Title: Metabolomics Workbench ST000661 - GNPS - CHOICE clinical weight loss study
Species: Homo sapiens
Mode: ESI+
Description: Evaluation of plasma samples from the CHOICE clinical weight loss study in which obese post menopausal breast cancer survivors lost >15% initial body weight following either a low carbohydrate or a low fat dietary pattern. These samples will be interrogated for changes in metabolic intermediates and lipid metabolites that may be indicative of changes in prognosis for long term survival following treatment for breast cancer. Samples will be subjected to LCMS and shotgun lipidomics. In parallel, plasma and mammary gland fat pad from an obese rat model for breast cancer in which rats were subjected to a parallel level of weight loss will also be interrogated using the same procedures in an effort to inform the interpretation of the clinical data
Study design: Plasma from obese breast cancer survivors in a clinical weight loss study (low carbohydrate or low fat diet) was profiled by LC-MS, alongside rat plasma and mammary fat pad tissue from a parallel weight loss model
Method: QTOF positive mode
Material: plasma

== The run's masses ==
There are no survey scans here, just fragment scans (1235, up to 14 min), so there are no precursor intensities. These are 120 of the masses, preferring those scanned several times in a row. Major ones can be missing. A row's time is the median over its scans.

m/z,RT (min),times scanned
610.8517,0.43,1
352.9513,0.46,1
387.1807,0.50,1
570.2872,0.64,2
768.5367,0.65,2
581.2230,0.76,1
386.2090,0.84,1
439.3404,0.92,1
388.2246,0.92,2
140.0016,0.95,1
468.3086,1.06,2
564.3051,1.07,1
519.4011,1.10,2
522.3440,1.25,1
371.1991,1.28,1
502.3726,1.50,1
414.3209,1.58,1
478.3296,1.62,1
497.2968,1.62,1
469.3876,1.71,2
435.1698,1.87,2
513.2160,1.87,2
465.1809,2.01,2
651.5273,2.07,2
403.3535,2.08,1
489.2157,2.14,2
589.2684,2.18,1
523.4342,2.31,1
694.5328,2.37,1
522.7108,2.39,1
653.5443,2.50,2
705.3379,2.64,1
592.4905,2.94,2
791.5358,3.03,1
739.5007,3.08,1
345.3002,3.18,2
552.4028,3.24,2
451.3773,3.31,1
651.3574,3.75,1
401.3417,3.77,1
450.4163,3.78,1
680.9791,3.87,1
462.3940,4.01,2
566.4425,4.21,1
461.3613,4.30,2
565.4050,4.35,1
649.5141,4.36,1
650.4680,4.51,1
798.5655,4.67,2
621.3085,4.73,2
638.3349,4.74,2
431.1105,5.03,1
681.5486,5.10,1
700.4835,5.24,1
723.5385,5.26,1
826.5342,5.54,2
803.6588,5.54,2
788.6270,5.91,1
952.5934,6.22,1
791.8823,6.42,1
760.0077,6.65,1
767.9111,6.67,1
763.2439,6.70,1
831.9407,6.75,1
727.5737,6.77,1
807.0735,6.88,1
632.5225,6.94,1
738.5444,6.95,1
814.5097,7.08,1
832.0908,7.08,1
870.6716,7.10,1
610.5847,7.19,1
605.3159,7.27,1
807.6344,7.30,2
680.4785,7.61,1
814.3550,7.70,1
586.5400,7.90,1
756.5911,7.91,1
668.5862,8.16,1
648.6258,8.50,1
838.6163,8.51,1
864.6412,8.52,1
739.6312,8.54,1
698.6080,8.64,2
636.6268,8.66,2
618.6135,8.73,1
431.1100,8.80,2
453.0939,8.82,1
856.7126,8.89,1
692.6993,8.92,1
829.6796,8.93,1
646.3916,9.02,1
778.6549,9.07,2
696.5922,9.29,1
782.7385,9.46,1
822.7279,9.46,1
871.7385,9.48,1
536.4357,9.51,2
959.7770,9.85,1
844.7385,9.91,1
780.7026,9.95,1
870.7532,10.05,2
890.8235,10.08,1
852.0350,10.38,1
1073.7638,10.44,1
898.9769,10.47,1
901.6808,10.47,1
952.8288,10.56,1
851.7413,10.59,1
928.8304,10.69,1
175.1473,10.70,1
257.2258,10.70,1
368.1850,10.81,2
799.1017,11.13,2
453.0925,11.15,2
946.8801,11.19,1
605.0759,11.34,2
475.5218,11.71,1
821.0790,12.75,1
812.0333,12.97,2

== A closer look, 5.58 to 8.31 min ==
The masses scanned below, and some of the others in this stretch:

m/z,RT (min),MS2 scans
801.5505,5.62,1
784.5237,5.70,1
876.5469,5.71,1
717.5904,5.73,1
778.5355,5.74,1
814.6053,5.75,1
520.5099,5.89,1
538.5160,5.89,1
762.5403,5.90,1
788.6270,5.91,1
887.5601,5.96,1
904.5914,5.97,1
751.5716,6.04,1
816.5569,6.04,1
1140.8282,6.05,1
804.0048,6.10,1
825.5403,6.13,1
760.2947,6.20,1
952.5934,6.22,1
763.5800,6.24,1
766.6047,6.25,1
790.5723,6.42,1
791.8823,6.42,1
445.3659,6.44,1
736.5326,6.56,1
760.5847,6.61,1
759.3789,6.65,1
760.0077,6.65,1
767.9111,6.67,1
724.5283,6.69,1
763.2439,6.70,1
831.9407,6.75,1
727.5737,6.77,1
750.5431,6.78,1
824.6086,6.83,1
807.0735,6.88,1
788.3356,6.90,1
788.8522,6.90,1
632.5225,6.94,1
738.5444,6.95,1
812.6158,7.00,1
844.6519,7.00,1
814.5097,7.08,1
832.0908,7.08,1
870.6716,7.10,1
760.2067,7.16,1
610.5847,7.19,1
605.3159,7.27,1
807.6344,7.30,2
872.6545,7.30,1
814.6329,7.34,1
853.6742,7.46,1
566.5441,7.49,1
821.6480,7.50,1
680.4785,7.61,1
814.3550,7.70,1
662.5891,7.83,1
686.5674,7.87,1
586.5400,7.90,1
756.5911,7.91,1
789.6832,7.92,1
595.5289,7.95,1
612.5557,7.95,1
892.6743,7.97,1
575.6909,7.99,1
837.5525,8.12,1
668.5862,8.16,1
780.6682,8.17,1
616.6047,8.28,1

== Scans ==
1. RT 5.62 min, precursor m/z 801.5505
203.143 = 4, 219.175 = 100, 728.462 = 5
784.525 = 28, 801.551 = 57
Mass differences fit NH3 to 784.525. Fragments: 784.525 C48H70N3O6+, 728.462 C44H62N3O6+, 219.175 C15H23O+, 203.143 C14H19O+. [M+NH4]+ of C48H69N3O6; best candidate, uncertain: Irganox 3114, CC(C)(C)c1cc(Cn2c(=O)n(Cc3cc(C(C)(C)C)c(O)c(C(C)(C)C)c3)c(=O)n(Cc3cc(C(C)(C)C)c(O)c(C(C)(C)C)c3)c2=O)cc(C(C)(C)C)c1O. Likely class: Benzene and substituted derivatives.
Chance of each structure for C48H69N3O6 [M+NH4]+: Irganox 3114, CC(C)(C)c1cc(Cn2c(=O)n(Cc3cc(C(C)(C)C)c(O)c(C(C)(C)C)c3)c(=O)n(Cc3cc(C(C)(C)C)c(O)c(C(C)(C)C)c3)c2=O)cc(C(C)(C)C)c1O (66%) | something else (34%)

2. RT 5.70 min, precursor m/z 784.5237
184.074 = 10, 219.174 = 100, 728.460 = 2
Comes out with scan 1, and together they fit one molecule, C48H69N3O6, as [M+NH4]+ there and [M+H]+ here. So this ion is probably C48H70N3O6+.

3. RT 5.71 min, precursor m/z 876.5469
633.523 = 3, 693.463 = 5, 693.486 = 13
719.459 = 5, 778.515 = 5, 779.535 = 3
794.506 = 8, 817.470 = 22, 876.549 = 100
Ion formula probably C50H80NNaO8P+. Likely class: Glycerophospholipids. A better scan would help confirm this.

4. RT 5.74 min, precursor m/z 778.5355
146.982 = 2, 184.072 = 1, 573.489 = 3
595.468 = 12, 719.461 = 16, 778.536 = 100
Mass differences fit C3H9N to 719.461. Assigned ions: 719.461 C39H69NaO8P+, 573.489 C37H65O4+. Ion formula probably C42H78NNaO8P+. Likely class: Glycerophospholipids.

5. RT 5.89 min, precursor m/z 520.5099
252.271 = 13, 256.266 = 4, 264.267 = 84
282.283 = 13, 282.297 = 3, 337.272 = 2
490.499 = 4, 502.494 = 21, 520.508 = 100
Composition C34H66NO2+; not identified further. A better scan would help confirm this.

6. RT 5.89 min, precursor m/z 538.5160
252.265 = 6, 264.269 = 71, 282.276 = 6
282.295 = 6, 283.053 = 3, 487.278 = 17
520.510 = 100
Fragment formulas: 520.510 C34H66NO2+, 264.269 C18H34N+. Ion C34H68NO3+, likely [M+H]+ of C34H67NO3; structure open. Likely class: Sphingolipids.

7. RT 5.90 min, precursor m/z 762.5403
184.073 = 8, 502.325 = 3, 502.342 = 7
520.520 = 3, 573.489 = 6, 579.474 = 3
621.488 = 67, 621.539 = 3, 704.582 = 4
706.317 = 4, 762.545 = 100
Ion formula probably C42H78NNaO7P+. This ion alone may not settle the call.

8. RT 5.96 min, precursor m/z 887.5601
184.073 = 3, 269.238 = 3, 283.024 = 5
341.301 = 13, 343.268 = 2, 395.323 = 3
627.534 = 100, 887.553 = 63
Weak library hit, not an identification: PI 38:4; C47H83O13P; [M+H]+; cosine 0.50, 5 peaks.

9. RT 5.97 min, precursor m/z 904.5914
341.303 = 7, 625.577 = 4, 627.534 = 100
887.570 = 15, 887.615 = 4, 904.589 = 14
Fragment formulas: 627.534 C41H71O4+, 625.577 C39H77O5+, 341.303 C21H41O3+. Level 3: PI 38:4 | C47H83O13P | [M+NH4]+.

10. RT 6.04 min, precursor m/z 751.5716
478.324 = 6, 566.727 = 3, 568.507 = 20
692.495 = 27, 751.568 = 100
Assigned product ions: 692.495 C38H72NNaO6P+, 478.324 C22H50NNaO6P+. Ion C41H81N2NaO6P+, likely [M+Na]+ of C41H81N2O6P; structure open. Likely class: Sphingolipids.

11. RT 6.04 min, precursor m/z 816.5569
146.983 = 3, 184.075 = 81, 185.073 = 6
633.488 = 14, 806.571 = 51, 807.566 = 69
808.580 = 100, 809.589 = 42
Ion formula probably C47H79NO8P+. A better scan would help confirm this.

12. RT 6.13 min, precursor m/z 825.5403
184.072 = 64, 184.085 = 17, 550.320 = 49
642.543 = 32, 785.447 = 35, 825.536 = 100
Ion formula probably C44H78N2O10P+. A better scan would help confirm this.

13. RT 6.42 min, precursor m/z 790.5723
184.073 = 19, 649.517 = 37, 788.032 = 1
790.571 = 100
Probably PC O-38:7, C46H80NO7P, as [M+H]+.

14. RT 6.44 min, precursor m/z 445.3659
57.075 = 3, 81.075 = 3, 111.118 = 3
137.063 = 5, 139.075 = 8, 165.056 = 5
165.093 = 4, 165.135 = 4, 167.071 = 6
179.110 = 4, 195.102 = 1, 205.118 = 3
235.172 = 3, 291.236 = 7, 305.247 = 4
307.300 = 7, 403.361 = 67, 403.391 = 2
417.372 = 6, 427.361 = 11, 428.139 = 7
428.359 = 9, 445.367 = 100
Composition C29H49O3+; not identified further. A better scan would help confirm this.

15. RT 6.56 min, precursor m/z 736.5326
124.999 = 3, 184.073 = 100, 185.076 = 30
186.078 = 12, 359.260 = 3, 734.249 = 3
Ion C42H75NO7P+, likely [M+H]+ of C42H74NO7P; structure open. Likely class: Glycerophospholipids.

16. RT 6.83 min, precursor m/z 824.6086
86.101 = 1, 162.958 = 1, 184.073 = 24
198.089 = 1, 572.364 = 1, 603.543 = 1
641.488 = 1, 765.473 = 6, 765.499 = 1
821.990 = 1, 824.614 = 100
Ion C47H87NO8P+, likely [M+H]+ of C47H86NO8P; structure open. Likely class: Glycerophospholipids.

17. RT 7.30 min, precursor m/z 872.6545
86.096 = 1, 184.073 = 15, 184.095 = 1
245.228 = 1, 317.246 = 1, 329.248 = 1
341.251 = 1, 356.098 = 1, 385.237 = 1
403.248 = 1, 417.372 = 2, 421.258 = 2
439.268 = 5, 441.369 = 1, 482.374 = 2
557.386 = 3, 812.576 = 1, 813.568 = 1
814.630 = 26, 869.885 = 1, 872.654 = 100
Peaks explained: 417.372 C28H49O2+, 184.073 C5H15NO4P+. [M+H]+ of PC O-44:8, C52H90NO7P (rule-based lipid annotation).

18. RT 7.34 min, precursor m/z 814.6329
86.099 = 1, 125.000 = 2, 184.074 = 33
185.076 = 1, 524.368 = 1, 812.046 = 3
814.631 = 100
Fragments: 184.074 C5H15NO4P+, 125.000 C2H6O4P+. Lipid: PC 38:2 (C46H88NO8P, [M+H]+).

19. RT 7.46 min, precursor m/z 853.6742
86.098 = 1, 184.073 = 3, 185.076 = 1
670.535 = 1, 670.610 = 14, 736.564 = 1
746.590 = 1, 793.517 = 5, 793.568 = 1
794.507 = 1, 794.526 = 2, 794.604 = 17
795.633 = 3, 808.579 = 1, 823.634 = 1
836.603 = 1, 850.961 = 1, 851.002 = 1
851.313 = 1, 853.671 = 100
Mass differences fit C3H9N to 794.604. A weak lead: SM 42:1;O3, C47H95N2O7P, [M+Na]+. This ion alone may not settle the call.

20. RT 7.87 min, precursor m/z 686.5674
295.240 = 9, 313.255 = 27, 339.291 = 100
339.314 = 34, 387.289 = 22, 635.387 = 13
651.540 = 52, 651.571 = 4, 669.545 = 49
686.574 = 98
Fragment formulas: 669.545 C43H73O5+, 387.289 C25H39O3+, 339.291 C21H39O3+, 295.240 C22H31+. Composition C43H76NO5+; not identified further. Likely class: Glycerolipids.

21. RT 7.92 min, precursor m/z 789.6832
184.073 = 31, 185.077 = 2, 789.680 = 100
[M+H]+ of SM 40:0;O2, C45H93N2O6P.

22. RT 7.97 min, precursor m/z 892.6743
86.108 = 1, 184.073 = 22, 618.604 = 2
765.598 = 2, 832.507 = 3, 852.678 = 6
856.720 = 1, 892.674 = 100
PC 44:5, C52H94NO8P, [M+H]+; phosphatidylcholine by its class-specific fragments.

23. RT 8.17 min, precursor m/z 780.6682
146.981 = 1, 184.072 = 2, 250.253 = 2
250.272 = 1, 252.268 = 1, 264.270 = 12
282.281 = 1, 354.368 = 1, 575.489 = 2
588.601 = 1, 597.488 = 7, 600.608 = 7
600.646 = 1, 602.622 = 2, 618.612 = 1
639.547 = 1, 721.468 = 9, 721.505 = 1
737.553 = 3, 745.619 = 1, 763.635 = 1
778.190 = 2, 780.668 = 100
Assigned product ions: 600.608 C41H78NO+, 264.270 C18H34N+. Ion C47H90NO7+, likely [M+H-H2O]+ of C47H91NO8; structure open.

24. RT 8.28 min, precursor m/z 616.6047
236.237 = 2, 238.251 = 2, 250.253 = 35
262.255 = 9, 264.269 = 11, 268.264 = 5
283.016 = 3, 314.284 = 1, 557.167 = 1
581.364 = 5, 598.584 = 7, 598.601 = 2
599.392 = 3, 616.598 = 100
Fragment formulas: 268.264 C17H34NO+, 264.269 C18H34N+, 262.255 C18H32N+, 250.253 C17H32N+, 236.237 C16H30N+. Fragments are those of a ceramide. Mass fits Cer 41:2;O2, C41H79NO3, as [M+H-H2O]+.

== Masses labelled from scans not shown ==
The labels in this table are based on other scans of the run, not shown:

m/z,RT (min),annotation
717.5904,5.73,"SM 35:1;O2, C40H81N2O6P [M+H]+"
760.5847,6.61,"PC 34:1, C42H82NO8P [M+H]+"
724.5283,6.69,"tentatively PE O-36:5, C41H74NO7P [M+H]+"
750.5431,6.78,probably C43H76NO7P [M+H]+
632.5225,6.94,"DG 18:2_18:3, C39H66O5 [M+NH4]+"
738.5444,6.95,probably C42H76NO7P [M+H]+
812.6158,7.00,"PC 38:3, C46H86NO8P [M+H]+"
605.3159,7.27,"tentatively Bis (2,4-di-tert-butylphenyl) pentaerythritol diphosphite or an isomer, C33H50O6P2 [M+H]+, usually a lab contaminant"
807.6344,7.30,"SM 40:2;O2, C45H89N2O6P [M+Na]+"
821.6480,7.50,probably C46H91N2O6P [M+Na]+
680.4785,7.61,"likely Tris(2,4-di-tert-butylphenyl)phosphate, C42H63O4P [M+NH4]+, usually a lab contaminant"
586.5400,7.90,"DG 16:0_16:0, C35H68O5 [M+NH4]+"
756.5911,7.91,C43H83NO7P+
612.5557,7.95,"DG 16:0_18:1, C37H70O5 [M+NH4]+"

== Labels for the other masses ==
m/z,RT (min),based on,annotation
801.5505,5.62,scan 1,"tentatively Irganox 3114, C48H69N3O6 [M+NH4]+, usually a lab contaminant"
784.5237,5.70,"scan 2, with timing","probably [M+H]+ of the molecule that gives 801.5505 (tentatively Irganox 3114), usually a lab contaminant"
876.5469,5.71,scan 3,tentatively C50H80NNaO8P+
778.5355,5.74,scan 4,tentatively C42H78NNaO8P+
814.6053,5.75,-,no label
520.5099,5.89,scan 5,probably C34H66NO2+
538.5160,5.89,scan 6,probably C34H67NO3 [M+H]+
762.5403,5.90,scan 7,tentatively C42H78NNaO7P+
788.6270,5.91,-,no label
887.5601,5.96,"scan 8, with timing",probably [M+H]+ of the molecule that gives 904.5914 (PI 38:4)
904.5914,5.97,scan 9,"PI 38:4, C47H83O13P [M+NH4]+"
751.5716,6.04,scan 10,probably C41H81N2O6P [M+Na]+
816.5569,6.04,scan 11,tentatively C47H79NO8P+
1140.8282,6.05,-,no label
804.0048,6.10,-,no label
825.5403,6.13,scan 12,tentatively C44H78N2O10P+
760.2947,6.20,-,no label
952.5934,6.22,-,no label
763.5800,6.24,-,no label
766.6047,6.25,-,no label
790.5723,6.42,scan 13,"likely PC O-38:7, C46H80NO7P [M+H]+"
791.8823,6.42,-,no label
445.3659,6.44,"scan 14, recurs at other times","probably C29H49O3+ (perhaps background, or a peak's tail)"
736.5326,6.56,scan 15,probably C42H74NO7P [M+H]+
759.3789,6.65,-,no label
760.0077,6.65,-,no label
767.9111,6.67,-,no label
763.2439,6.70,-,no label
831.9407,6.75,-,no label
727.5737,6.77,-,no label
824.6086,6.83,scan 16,probably C47H86NO8P [M+H]+
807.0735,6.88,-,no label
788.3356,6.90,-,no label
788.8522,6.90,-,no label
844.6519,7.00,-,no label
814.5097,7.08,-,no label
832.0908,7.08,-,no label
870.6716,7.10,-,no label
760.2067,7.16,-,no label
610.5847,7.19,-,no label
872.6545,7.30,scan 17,"PC O-44:8, C52H90NO7P [M+H]+"
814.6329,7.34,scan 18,"PC 38:2, C46H88NO8P [M+H]+"
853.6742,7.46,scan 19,"tentatively SM 42:1;O3, C47H95N2O7P [M+Na]+"
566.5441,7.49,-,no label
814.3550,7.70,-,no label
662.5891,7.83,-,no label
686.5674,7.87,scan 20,C43H76NO5+
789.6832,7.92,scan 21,"SM 40:0;O2, C45H93N2O6P [M+H]+"
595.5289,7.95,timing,probably [M+H]+ of the molecule that gives 612.5557 (DG 16:0_18:1)
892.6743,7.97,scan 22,"PC 44:5, C52H94NO8P [M+H]+"
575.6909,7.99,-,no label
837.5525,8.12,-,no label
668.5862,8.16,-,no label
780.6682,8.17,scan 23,probably C47H91NO8 [M+H-H2O]+
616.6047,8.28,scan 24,"Cer 41:2;O2, C41H79NO3 [M+H-H2O]+"

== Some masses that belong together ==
- At 5.62 min, 2 masses probably come from one molecule, tentatively Irganox 3114 (C48H69N3O6), usually a lab contaminant: 801.5505 [M+NH4]+ and 784.5237 [M+H]+.
- At 5.97 min, 2 masses probably come from one molecule, PI 38:4 (C47H83O13P): 904.5914 [M+NH4]+ and 887.5601 [M+H]+.
- At 7.95 min, 2 masses probably come from one molecule, DG 16:0_18:1 (C37H70O5): 612.5557 [M+NH4]+ and 595.5289 [M+H]+.